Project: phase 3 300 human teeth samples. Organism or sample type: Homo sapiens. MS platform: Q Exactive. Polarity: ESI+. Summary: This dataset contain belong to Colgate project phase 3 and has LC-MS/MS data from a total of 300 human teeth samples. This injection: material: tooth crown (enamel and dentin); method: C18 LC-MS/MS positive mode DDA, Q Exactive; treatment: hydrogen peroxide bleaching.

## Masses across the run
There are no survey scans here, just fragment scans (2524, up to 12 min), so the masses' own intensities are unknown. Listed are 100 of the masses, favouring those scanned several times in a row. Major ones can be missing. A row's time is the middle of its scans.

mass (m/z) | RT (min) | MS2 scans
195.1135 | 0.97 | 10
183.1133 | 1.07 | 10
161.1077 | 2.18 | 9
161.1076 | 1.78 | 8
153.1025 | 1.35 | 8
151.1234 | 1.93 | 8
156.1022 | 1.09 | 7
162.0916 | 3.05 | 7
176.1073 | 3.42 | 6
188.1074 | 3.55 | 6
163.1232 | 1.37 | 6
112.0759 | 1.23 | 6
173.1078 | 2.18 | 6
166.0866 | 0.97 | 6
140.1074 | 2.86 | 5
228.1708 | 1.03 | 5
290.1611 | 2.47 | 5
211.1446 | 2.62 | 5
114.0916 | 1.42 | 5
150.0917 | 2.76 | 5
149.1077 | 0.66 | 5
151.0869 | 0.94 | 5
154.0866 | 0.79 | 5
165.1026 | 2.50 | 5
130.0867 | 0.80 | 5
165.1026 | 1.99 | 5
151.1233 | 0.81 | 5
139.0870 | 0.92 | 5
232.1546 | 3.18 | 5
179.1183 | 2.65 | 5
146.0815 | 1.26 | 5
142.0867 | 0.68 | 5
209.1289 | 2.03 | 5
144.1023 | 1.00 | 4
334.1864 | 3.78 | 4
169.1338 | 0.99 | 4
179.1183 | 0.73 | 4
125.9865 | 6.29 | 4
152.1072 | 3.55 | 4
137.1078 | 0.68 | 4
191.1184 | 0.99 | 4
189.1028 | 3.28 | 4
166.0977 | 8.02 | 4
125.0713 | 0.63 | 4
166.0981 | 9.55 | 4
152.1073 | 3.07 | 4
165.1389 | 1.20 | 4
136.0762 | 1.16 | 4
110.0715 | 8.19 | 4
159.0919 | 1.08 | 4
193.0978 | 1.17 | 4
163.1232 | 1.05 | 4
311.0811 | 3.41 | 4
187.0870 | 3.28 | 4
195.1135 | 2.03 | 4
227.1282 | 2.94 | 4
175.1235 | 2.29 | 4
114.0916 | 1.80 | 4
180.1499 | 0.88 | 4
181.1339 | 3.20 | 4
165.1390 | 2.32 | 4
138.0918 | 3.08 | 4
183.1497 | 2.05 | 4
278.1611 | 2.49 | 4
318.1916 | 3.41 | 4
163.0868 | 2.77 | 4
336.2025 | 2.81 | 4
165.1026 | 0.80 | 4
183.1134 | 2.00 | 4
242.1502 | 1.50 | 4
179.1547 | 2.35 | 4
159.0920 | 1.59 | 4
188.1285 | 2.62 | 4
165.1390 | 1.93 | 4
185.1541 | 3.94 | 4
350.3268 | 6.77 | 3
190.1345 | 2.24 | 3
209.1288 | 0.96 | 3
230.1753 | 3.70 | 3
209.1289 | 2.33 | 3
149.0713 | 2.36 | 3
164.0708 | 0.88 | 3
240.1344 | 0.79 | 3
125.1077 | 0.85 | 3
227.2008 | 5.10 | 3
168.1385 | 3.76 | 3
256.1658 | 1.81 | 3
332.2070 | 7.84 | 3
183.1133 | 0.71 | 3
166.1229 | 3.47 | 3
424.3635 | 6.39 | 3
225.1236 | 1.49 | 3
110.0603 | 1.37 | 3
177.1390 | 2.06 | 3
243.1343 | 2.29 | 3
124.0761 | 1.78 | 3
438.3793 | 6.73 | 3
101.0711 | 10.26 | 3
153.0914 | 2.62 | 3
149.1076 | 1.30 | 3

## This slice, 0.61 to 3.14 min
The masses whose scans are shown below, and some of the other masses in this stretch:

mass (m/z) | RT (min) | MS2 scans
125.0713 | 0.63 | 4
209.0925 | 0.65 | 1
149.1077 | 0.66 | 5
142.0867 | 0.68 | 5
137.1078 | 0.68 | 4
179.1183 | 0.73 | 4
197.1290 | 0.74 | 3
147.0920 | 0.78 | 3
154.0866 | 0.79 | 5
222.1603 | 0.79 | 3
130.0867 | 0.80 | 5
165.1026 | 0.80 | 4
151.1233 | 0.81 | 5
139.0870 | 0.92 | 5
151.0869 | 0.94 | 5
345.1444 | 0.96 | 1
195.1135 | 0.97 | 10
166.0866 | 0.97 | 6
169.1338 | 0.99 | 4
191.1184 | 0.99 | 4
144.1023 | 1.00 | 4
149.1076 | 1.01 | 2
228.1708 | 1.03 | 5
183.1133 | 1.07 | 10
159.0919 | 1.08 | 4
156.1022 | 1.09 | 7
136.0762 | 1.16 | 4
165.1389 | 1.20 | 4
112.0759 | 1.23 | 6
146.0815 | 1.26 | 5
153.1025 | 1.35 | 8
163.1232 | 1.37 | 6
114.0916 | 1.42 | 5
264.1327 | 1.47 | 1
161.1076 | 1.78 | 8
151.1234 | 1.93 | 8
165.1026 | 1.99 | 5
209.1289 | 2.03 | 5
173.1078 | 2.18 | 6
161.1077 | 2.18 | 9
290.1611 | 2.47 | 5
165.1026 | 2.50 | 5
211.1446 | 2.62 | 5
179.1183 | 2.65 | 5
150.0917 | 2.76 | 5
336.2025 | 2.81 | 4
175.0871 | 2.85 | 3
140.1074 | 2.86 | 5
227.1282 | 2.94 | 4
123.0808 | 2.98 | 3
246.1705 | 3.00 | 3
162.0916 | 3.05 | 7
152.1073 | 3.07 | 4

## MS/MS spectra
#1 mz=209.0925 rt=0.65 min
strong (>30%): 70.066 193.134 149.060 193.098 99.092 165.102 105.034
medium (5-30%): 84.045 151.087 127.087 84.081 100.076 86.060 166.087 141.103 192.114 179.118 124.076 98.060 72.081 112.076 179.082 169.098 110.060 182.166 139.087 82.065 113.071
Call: Tentative composition C10H13N2O3+.
Peak formulas, by exact mass: 70.066 = C4H8N+ | 72.081 = C4H10N+ | 82.065 = C5H8N+ | 84.045 = C4H6NO+ | 84.081 = C5H10N+ | 86.060 = C4H8NO+ | 98.060 = C5H8NO+ | 100.076 = C5H10NO+ | 105.034 = C7H5O+ | 110.060 = C6H8NO+ (loss of C4H5NO2) | 112.076 = C6H10NO+ (loss of C4H3NO2) | 113.071 = C5H9N2O+ (loss of C5H4O2) | 124.076 = C7H10NO+ (loss of C3H3NO2) | 127.087 = C6H11N2O+ (loss of C4H2O2) | 139.087 = C7H11N2O+ (loss of C3H2O2) | 149.060 = C9H9O2+ (loss of CH4N2O) | 151.087 = C8H11N2O+ (loss of C2H2O2) | 165.102 = C9H13N2O+ (loss of CO2) | 166.087 = C9H12NO2+ (loss of HNCO) | 179.082 = C9H11N2O2+ (loss of CH2O)

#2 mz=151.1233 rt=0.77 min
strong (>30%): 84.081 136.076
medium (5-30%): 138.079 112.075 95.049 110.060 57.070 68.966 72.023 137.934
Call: Tentative composition C9H15N2+. Much of the strong signal is not assigned to this ion.

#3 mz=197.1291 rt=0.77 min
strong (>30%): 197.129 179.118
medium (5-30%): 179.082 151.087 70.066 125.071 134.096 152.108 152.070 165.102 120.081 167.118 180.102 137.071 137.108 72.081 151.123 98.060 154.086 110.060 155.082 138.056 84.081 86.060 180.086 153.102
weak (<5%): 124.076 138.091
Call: Likely formula C10H16N2O2 ([M+H]+, ion C10H17N2O2+).
Peak formulas, by exact mass: 70.066 = C4H8N+ | 72.081 = C4H10N+ | 84.081 = C5H10N+ | 86.060 = C4H8NO+ | 98.060 = C5H8NO+ (loss of C5H9NO) | 110.060 = C6H8NO+ (loss of C4H9NO) | 120.081 = C8H10N+ (loss of C2H7NO2) | 124.076 = C7H10NO+ (loss of C3H7NO) | 125.071 = C6H9N2O+ (loss of C4H8O) | 134.096 = C9H12N+ (loss of CH5NO2) | 137.071 = C7H9N2O+ (loss of C3H8O) | 137.108 = C8H13N2+ (loss of C2H4O2) | 138.056 = C7H8NO2+ (loss of C3H9N) | 138.091 = C8H12NO+ (loss of C2H5NO) | 151.087 = C8H11N2O+ (loss of C2H6O) | 151.123 = C9H15N2+ (loss of CH2O2) | 152.070 = C8H10NO2+ (loss of C2H7N) | 152.108 = C9H14NO+ (loss of CH3NO) | 153.102 = C8H13N2O+ (loss of C2H4O) | 154.086 = C8H12NO2+ (loss of C2H5N) | 155.082 = C7H11N2O2+ (loss of C3H6) | 165.102 = C9H13N2O+ (loss of CH4O) | 167.118 = C9H15N2O+ (loss of CH2O) | 179.118 = C10H15N2O+ (loss of H2O) | 180.102 = C10H14NO2+ (loss of NH3) | 197.129 = C10H17N2O2+ precursor

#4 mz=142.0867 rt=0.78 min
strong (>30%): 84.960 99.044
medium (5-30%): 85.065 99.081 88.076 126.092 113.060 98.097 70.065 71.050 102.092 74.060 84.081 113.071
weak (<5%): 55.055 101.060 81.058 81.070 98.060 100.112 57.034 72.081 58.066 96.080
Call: Tentative composition C7H12NO2+. This scan alone may not settle the call.
Peak formulas, by exact mass: 55.055 = C4H7+ (loss of C3H5NO2) | 70.065 = C4H8N+ (loss of C3H4O2) | 71.050 = C4H7O+ (loss of C3H5NO) | 74.060 = C3H8NO+ (loss of C4H4O) | 81.070 = C6H9+ (loss of CH3NO2) | 84.081 = C5H10N+ (loss of C2H2O2) | 85.065 = C5H9O+ (loss of C2H3NO) | 88.076 = C4H10NO+ (loss of C3H2O) | 98.060 = C5H8NO+ (loss of C2H4O) | 98.097 = C6H12N+ (loss of CO2) | 99.044 = C5H7O2+ (loss of C2H5N) | 99.081 = C6H11O+ (loss of HNCO) | 101.060 = C5H9O2+ (loss of C2H3N) | 113.060 = C6H9O2+ (loss of CH3N)

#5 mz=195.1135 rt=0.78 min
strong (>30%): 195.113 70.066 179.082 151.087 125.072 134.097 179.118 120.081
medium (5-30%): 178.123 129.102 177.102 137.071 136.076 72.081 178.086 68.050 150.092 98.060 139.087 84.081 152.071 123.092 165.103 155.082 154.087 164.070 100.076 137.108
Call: Likely formula C10H14N2O2 ([M+H]+, ion C10H15N2O2+).
Ranked candidates for C10H14N2O2 [M+H]+: O=C1C2CCCN2C(=O)C2CCCN12 (0.27) | other (0.73)
Peak formulas, by exact mass: 68.050 = C4H6N+ | 70.066 = C4H8N+ | 72.081 = C4H10N+ | 84.081 = C5H10N+ | 98.060 = C5H8NO+ (loss of C5H7NO) | 100.076 = C5H10NO+ (loss of C5H5NO) | 120.081 = C8H10N+ (loss of C2H5NO2) | 123.092 = C7H11N2+ (loss of C3H4O2) | 125.072 = C6H9N2O+ (loss of C4H6O) | 129.102 = C6H13N2O+ (loss of C4H2O) | 134.097 = C9H12N+ (loss of CH3NO2) | 136.076 = C8H10NO+ (loss of C2H5NO) | 137.071 = C7H9N2O+ (loss of C3H6O) | 137.108 = C8H13N2+ (loss of C2H2O2) | 139.087 = C7H11N2O+ (loss of C3H4O) | 150.092 = C9H12NO+ (loss of CH3NO) | 151.087 = C8H11N2O+ (loss of C2H4O) | 152.071 = C8H10NO2+ (loss of C2H5N) | 154.087 = C8H12NO2+ (loss of C2H3N) | 155.082 = C7H11N2O2+ (loss of C3H4) | 164.070 = C9H10NO2+ (loss of CH5N) | 165.103 = C9H13N2O+ (loss of CH2O) | 177.102 = C10H13N2O+ (loss of H2O) | 179.082 = C9H11N2O2+ (loss of CH4) | 195.113 = C10H15N2O2+ precursor

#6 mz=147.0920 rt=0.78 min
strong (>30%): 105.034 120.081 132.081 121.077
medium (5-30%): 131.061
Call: Tentative composition C9H11N2+. This scan alone may not settle the call.

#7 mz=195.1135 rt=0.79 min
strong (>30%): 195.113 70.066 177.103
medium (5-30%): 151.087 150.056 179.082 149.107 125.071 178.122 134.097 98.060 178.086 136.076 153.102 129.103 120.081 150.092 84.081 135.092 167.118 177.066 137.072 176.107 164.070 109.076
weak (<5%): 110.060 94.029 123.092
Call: Likely formula C10H14N2O2 ([M+H]+, ion C10H15N2O2+).
Ranked candidates for C10H14N2O2 [M+H]+: O=C1C2CCCN2C(=O)C2CCCN12 (0.50) | C=CCC1NC(=O)C2CCCN2C1=O (0.05) | O=C1NC2(CCC2)C(=O)N2CCCC12 (0.04) | other (0.41)
Peak formulas, by exact mass: 70.066 = C4H8N+ | 84.081 = C5H10N+ | 94.029 = C5H4NO+ | 98.060 = C5H8NO+ (loss of C5H7NO) | 109.076 = C6H9N2+ (loss of C4H6O2) | 110.060 = C6H8NO+ (loss of C4H7NO) | 120.081 = C8H10N+ (loss of C2H5NO2) | 123.092 = C7H11N2+ (loss of C3H4O2) | 125.071 = C6H9N2O+ (loss of C4H6O) | 129.103 = C6H13N2O+ (loss of C4H2O) | 134.097 = C9H12N+ (loss of CH3NO2) | 135.092 = C8H11N2+ (loss of C2H4O2) | 136.076 = C8H10NO+ (loss of C2H5NO) | 137.072 = C7H9N2O+ (loss of C3H6O) | 149.107 = C9H13N2+ (loss of CH2O2) | 150.056 = C8H8NO2+ (loss of C2H7N) | 150.092 = C9H12NO+ (loss of CH3NO) | 151.087 = C8H11N2O+ (loss of C2H4O) | 153.102 = C8H13N2O+ (loss of C2H2O) | 167.118 = C9H15N2O+ (loss of CO) | 177.103 = C10H13N2O+ (loss of H2O) | 178.086 = C10H12NO2+ (loss of NH3) | 179.082 = C9H11N2O2+ (loss of CH4) | 195.113 = C10H15N2O2+ precursor

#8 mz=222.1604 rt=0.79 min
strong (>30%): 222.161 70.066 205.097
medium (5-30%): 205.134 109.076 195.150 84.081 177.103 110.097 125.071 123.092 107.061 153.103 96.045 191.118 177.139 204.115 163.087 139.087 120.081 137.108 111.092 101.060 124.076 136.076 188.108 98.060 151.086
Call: The ion is C12H20N3O+. This scan alone may not settle the call.
Peak formulas, by exact mass: 70.066 = C4H8N+ | 84.081 = C5H10N+ | 96.045 = C5H6NO+ | 98.060 = C5H8NO+ | 107.061 = C6H7N2+ | 109.076 = C6H9N2+ | 110.097 = C7H12N+ | 111.092 = C6H11N2+ | 120.081 = C8H10N+ | 123.092 = C7H11N2+ (loss of C5H9NO) | 124.076 = C7H10NO+ (loss of C5H10N2) | 125.071 = C6H9N2O+ (loss of C6H11N) | 136.076 = C8H10NO+ (loss of C4H10N2) | 137.108 = C8H13N2+ (loss of C4H7NO) | 139.087 = C7H11N2O+ (loss of C5H9N) | 151.086 = C8H11N2O+ (loss of C4H9N) | 153.103 = C8H13N2O+ (loss of C4H7N) | 163.087 = C9H11N2O+ (loss of C3H9N) | 177.103 = C10H13N2O+ (loss of C2H7N) | 177.139 = C11H17N2+ (loss of CH3NO) | 191.118 = C11H15N2O+ (loss of CH5N) | 195.150 = C11H19N2O+ (loss of HCN) | 205.134 = C12H17N2O+ (loss of NH3) | 222.161 = C12H20N3O+ precursor

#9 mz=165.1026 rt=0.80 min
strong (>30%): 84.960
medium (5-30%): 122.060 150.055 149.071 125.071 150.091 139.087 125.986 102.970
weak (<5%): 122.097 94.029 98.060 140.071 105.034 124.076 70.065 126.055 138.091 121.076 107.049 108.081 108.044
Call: Tentative composition C9H13N2O+. Much of the strong signal is not assigned to this ion.

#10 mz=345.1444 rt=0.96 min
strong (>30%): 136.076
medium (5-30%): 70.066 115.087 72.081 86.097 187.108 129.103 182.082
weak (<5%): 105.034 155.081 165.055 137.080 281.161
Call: [M+H]+ of C18H20N2O5; a weak lead is Tyr-Tyr, NC(Cc1ccc(O)cc1)C(=O)NC(Cc1ccc(O)cc1)C(=O)O or something close to it. Class: Carboxylic acids and derivatives.
Peak formulas, by exact mass: 70.066 = C4H8N+ | 72.081 = C4H10N+ | 86.097 = C5H12N+ | 105.034 = C7H5O+ | 115.087 = C5H11N2O+ | 129.103 = C6H13N2O+ | 136.076 = C8H10NO+ | 182.082 = C9H12NO3+ | 187.108 = C8H15N2O3+

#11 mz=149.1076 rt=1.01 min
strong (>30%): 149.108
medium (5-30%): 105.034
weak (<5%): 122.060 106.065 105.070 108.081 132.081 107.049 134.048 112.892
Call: Tentative composition C9H13N2+. May be an in-source fragment.

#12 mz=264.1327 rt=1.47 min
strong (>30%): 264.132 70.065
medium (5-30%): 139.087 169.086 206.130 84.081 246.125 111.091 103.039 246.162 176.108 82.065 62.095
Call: Tentative composition C11H19N3NaO3+. Class: Carboxylic acids and derivatives. This ion alone may not settle the call.
Peak formulas, by exact mass: 70.065 = C4H8N+ | 82.065 = C5H8N+ | 84.081 = C5H10N+ | 103.039 = C4H7O3+ | 111.091 = C6H11N2+ | 139.087 = C7H11N2O+ | 169.086 = C9H13O3+ (loss of C2H6N3Na) | 176.108 = C11H14NO+ | 206.130 = C11H16N3O+ | 264.132 = C11H19N3NaO3+ precursor

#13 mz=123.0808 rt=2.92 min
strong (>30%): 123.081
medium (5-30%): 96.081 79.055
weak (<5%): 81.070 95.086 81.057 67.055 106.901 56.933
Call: Likely formula C8H10O ([M+H]+, ion C8H11O+).

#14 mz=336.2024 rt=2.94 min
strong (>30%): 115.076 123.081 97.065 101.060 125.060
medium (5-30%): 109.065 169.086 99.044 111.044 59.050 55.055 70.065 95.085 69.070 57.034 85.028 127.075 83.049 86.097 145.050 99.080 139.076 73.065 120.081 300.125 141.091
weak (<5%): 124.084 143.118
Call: Likely formula C15H26O7 ([M+NH4]+, ion C15H30NO7+).
Peak formulas, by exact mass: 55.055 = C4H7+ | 57.034 = C3H5O+ | 59.050 = C3H7O+ | 69.070 = C5H9+ | 73.065 = C4H9O+ | 83.049 = C5H7O+ | 85.028 = C4H5O2+ | 95.085 = C7H11+ | 97.065 = C6H9O+ | 99.044 = C5H7O2+ | 99.080 = C6H11O+ | 101.060 = C5H9O2+ | 109.065 = C7H9O+ | 111.044 = C6H7O2+ | 115.076 = C6H11O2+ | 123.081 = C8H11O+ | 125.060 = C7H9O2+ | 127.075 = C7H11O2+ | 139.076 = C8H11O2+ | 141.091 = C8H13O2+ | 145.050 = C6H9O4+ | 169.086 = C9H13O3+

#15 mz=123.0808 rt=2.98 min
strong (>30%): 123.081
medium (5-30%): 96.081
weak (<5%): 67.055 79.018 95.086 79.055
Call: Likely formula C8H10O ([M+H]+, ion C8H11O+).
Peak formulas, by exact mass: 67.055 = C5H7+ (loss of C3H4O) | 79.018 = C5H3O+ (loss of C3H8) | 79.055 = C6H7+ (loss of C2H4O) | 95.086 = C7H11+ (loss of CO) | 123.081 = C8H11O+ precursor

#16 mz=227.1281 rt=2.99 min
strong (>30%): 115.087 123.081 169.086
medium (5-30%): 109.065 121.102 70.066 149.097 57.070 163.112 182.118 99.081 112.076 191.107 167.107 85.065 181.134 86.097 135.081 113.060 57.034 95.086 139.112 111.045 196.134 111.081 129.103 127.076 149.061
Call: Mass differences fit 2 H2O to 191.107, C2H4O2 to 167.107, CH2O2 + H2O to 163.112. By mass alone: 167.107 C10H15O2+, 163.112 C11H15O+, 149.097 C10H13O+, 139.112 C9H15O+, 135.081 C9H11O+, 127.076 C7H11O2+, 123.081 C8H11O+, 121.102 C9H13+, 113.060 C6H9O2+, 111.081 C7H11O+, 111.045 C6H7O2+, 109.065 C7H9O+, 99.081 C6H11O+, 95.086 C7H11+, 86.097 C5H12N+, 85.065 C5H9O+, 70.066 C4H8N+, 57.070 C4H9+, 57.034 C3H5O+. Commonly read as 70.066 (proline immonium), though other structures fit. No confident formula. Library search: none.

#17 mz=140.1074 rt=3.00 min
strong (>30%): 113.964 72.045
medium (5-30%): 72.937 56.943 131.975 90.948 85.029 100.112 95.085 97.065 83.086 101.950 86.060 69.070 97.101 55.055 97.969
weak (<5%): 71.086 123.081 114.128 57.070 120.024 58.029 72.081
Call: Tentative composition C8H14NO+. Much of the strong signal is not assigned to this ion.

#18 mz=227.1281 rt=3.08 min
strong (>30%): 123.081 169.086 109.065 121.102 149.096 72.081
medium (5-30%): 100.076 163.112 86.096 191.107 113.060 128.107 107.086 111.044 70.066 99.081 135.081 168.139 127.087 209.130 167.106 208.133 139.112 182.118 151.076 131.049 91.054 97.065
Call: Mass differences fit 2 H2O to 191.107, CH2O2 + H2O to 163.112. By mass alone: 163.112 C11H15O+, 151.076 C9H11O2+, 149.096 C10H13O+, 139.112 C9H15O+, 135.081 C9H11O+, 123.081 C8H11O+, 121.102 C9H13+, 113.060 C6H9O2+, 111.044 C6H7O2+, 109.065 C7H9O+, 107.086 C8H11+, 99.081 C6H11O+, 97.065 C6H9O+, 91.054 C7H7+, 86.096 C5H12N+, 72.081 C4H10N+, 70.066 C4H8N+. Commonly read as 86.096 (leucine or isoleucine immonium), though other structures fit. No confident formula. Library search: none.

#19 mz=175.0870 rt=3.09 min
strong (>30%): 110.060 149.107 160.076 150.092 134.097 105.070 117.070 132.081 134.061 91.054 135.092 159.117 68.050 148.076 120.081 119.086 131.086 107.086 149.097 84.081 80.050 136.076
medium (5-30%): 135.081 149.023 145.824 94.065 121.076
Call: Tentative composition C10H11N2O+.
Peak formulas, by exact mass: 68.050 = C4H6N+ | 80.050 = C5H6N+ (loss of C5H5NO) | 91.054 = C7H7+ (loss of C3H4N2O) | 94.065 = C6H8N+ (loss of C4H3NO) | 105.070 = C8H9+ (loss of C2H2N2O) | 107.086 = C8H11+ (loss of C2N2O) | 110.060 = C6H8NO+ (loss of C4H3N) | 117.070 = C9H9+ (loss of CH2N2O) | 119.086 = C9H11+ (loss of CN2O) | 120.081 = C8H10N+ (loss of C2HNO) | 121.076 = C7H9N2+ (loss of C3H2O) | 132.081 = C9H10N+ (loss of HNCO) | 134.061 = C8H8NO+ (loss of C2H3N) | 135.081 = C9H11O+ (loss of CN2) | 136.076 = C8H10NO+ (loss of C2HN) | 148.076 = C9H10NO+ (loss of HCN)

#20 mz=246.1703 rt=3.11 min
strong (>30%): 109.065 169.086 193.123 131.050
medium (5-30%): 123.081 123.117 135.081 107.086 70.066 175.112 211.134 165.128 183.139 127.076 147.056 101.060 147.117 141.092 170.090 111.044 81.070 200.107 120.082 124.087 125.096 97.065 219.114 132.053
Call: Likely formula C12H20O4 ([M+NH4]+, ion C12H24NO4+).
Peak formulas, by exact mass: 81.070 = C6H9+ | 97.065 = C6H9O+ | 101.060 = C5H9O2+ | 107.086 = C8H11+ | 109.065 = C7H9O+ | 111.044 = C6H7O2+ | 123.081 = C8H11O+ | 123.117 = C9H15+ | 125.096 = C8H13O+ | 127.076 = C7H11O2+ | 131.050 = C9H7O+ | 135.081 = C9H11O+ | 141.092 = C8H13O2+ | 147.117 = C11H15+ | 165.128 = C11H17O+ | 169.086 = C9H13O3+ | 175.112 = C12H15O+ | 183.139 = C11H19O2+ (loss of CH5NO2) | 193.123 = C12H17O2+ (loss of 2 H2O + NH3) | 211.134 = C12H19O3+ (loss of H2O + NH3)

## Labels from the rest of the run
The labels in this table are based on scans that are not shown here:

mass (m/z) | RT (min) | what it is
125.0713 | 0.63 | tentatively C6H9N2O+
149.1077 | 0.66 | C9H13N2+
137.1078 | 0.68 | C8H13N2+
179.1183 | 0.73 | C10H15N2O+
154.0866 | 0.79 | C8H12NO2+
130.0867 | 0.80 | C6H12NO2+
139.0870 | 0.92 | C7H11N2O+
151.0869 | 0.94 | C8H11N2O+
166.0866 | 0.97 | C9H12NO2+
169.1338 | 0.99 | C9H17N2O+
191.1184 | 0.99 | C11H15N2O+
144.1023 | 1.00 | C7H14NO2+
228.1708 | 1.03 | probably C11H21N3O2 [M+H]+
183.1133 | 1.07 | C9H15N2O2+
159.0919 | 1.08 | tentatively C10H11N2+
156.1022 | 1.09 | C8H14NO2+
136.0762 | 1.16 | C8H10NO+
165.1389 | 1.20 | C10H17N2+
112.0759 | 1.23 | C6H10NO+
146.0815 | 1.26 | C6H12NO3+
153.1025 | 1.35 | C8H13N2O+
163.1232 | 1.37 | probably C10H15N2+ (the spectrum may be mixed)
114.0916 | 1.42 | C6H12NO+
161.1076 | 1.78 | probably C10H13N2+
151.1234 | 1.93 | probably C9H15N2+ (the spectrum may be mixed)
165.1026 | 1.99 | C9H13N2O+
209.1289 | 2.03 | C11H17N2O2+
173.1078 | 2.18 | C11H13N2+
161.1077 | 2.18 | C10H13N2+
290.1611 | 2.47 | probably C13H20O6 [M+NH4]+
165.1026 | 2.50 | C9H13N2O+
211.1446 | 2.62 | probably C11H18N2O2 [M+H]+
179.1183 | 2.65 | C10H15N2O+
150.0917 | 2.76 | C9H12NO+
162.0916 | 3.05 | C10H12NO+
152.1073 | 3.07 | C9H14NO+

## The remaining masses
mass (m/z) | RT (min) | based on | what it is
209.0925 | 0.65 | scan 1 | tentatively C10H13N2O3+
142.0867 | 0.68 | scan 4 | tentatively C7H12NO2+
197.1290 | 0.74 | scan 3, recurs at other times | probably C10H16N2O2 [M+H]+ (perhaps background, or a peak's tail)
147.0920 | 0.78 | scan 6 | tentatively C9H11N2+
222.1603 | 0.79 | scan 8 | probably C12H20N3O+
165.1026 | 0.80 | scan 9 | tentatively C9H13N2O+ (the spectrum may be mixed)
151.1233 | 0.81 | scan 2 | tentatively C9H15N2+ (the spectrum may be mixed)
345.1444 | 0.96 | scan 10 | tentatively Tyr-Tyr or an isomer, C18H20N2O5 [M+H]+
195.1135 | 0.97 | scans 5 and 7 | probably C10H14N2O2 [M+H]+
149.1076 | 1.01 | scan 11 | tentatively C9H13N2+
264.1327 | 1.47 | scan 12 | tentatively C11H19N3NaO3+
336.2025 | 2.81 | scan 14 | probably C15H26O7 [M+NH4]+
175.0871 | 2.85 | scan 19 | tentatively C10H11N2O+
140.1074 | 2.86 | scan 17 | tentatively C8H14NO+ (the spectrum may be mixed)
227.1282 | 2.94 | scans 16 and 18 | unknown
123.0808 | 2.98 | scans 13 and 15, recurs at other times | probably C8H10O [M+H]+ (perhaps background, or a peak's tail)
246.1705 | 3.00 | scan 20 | probably C12H20O4 [M+NH4]+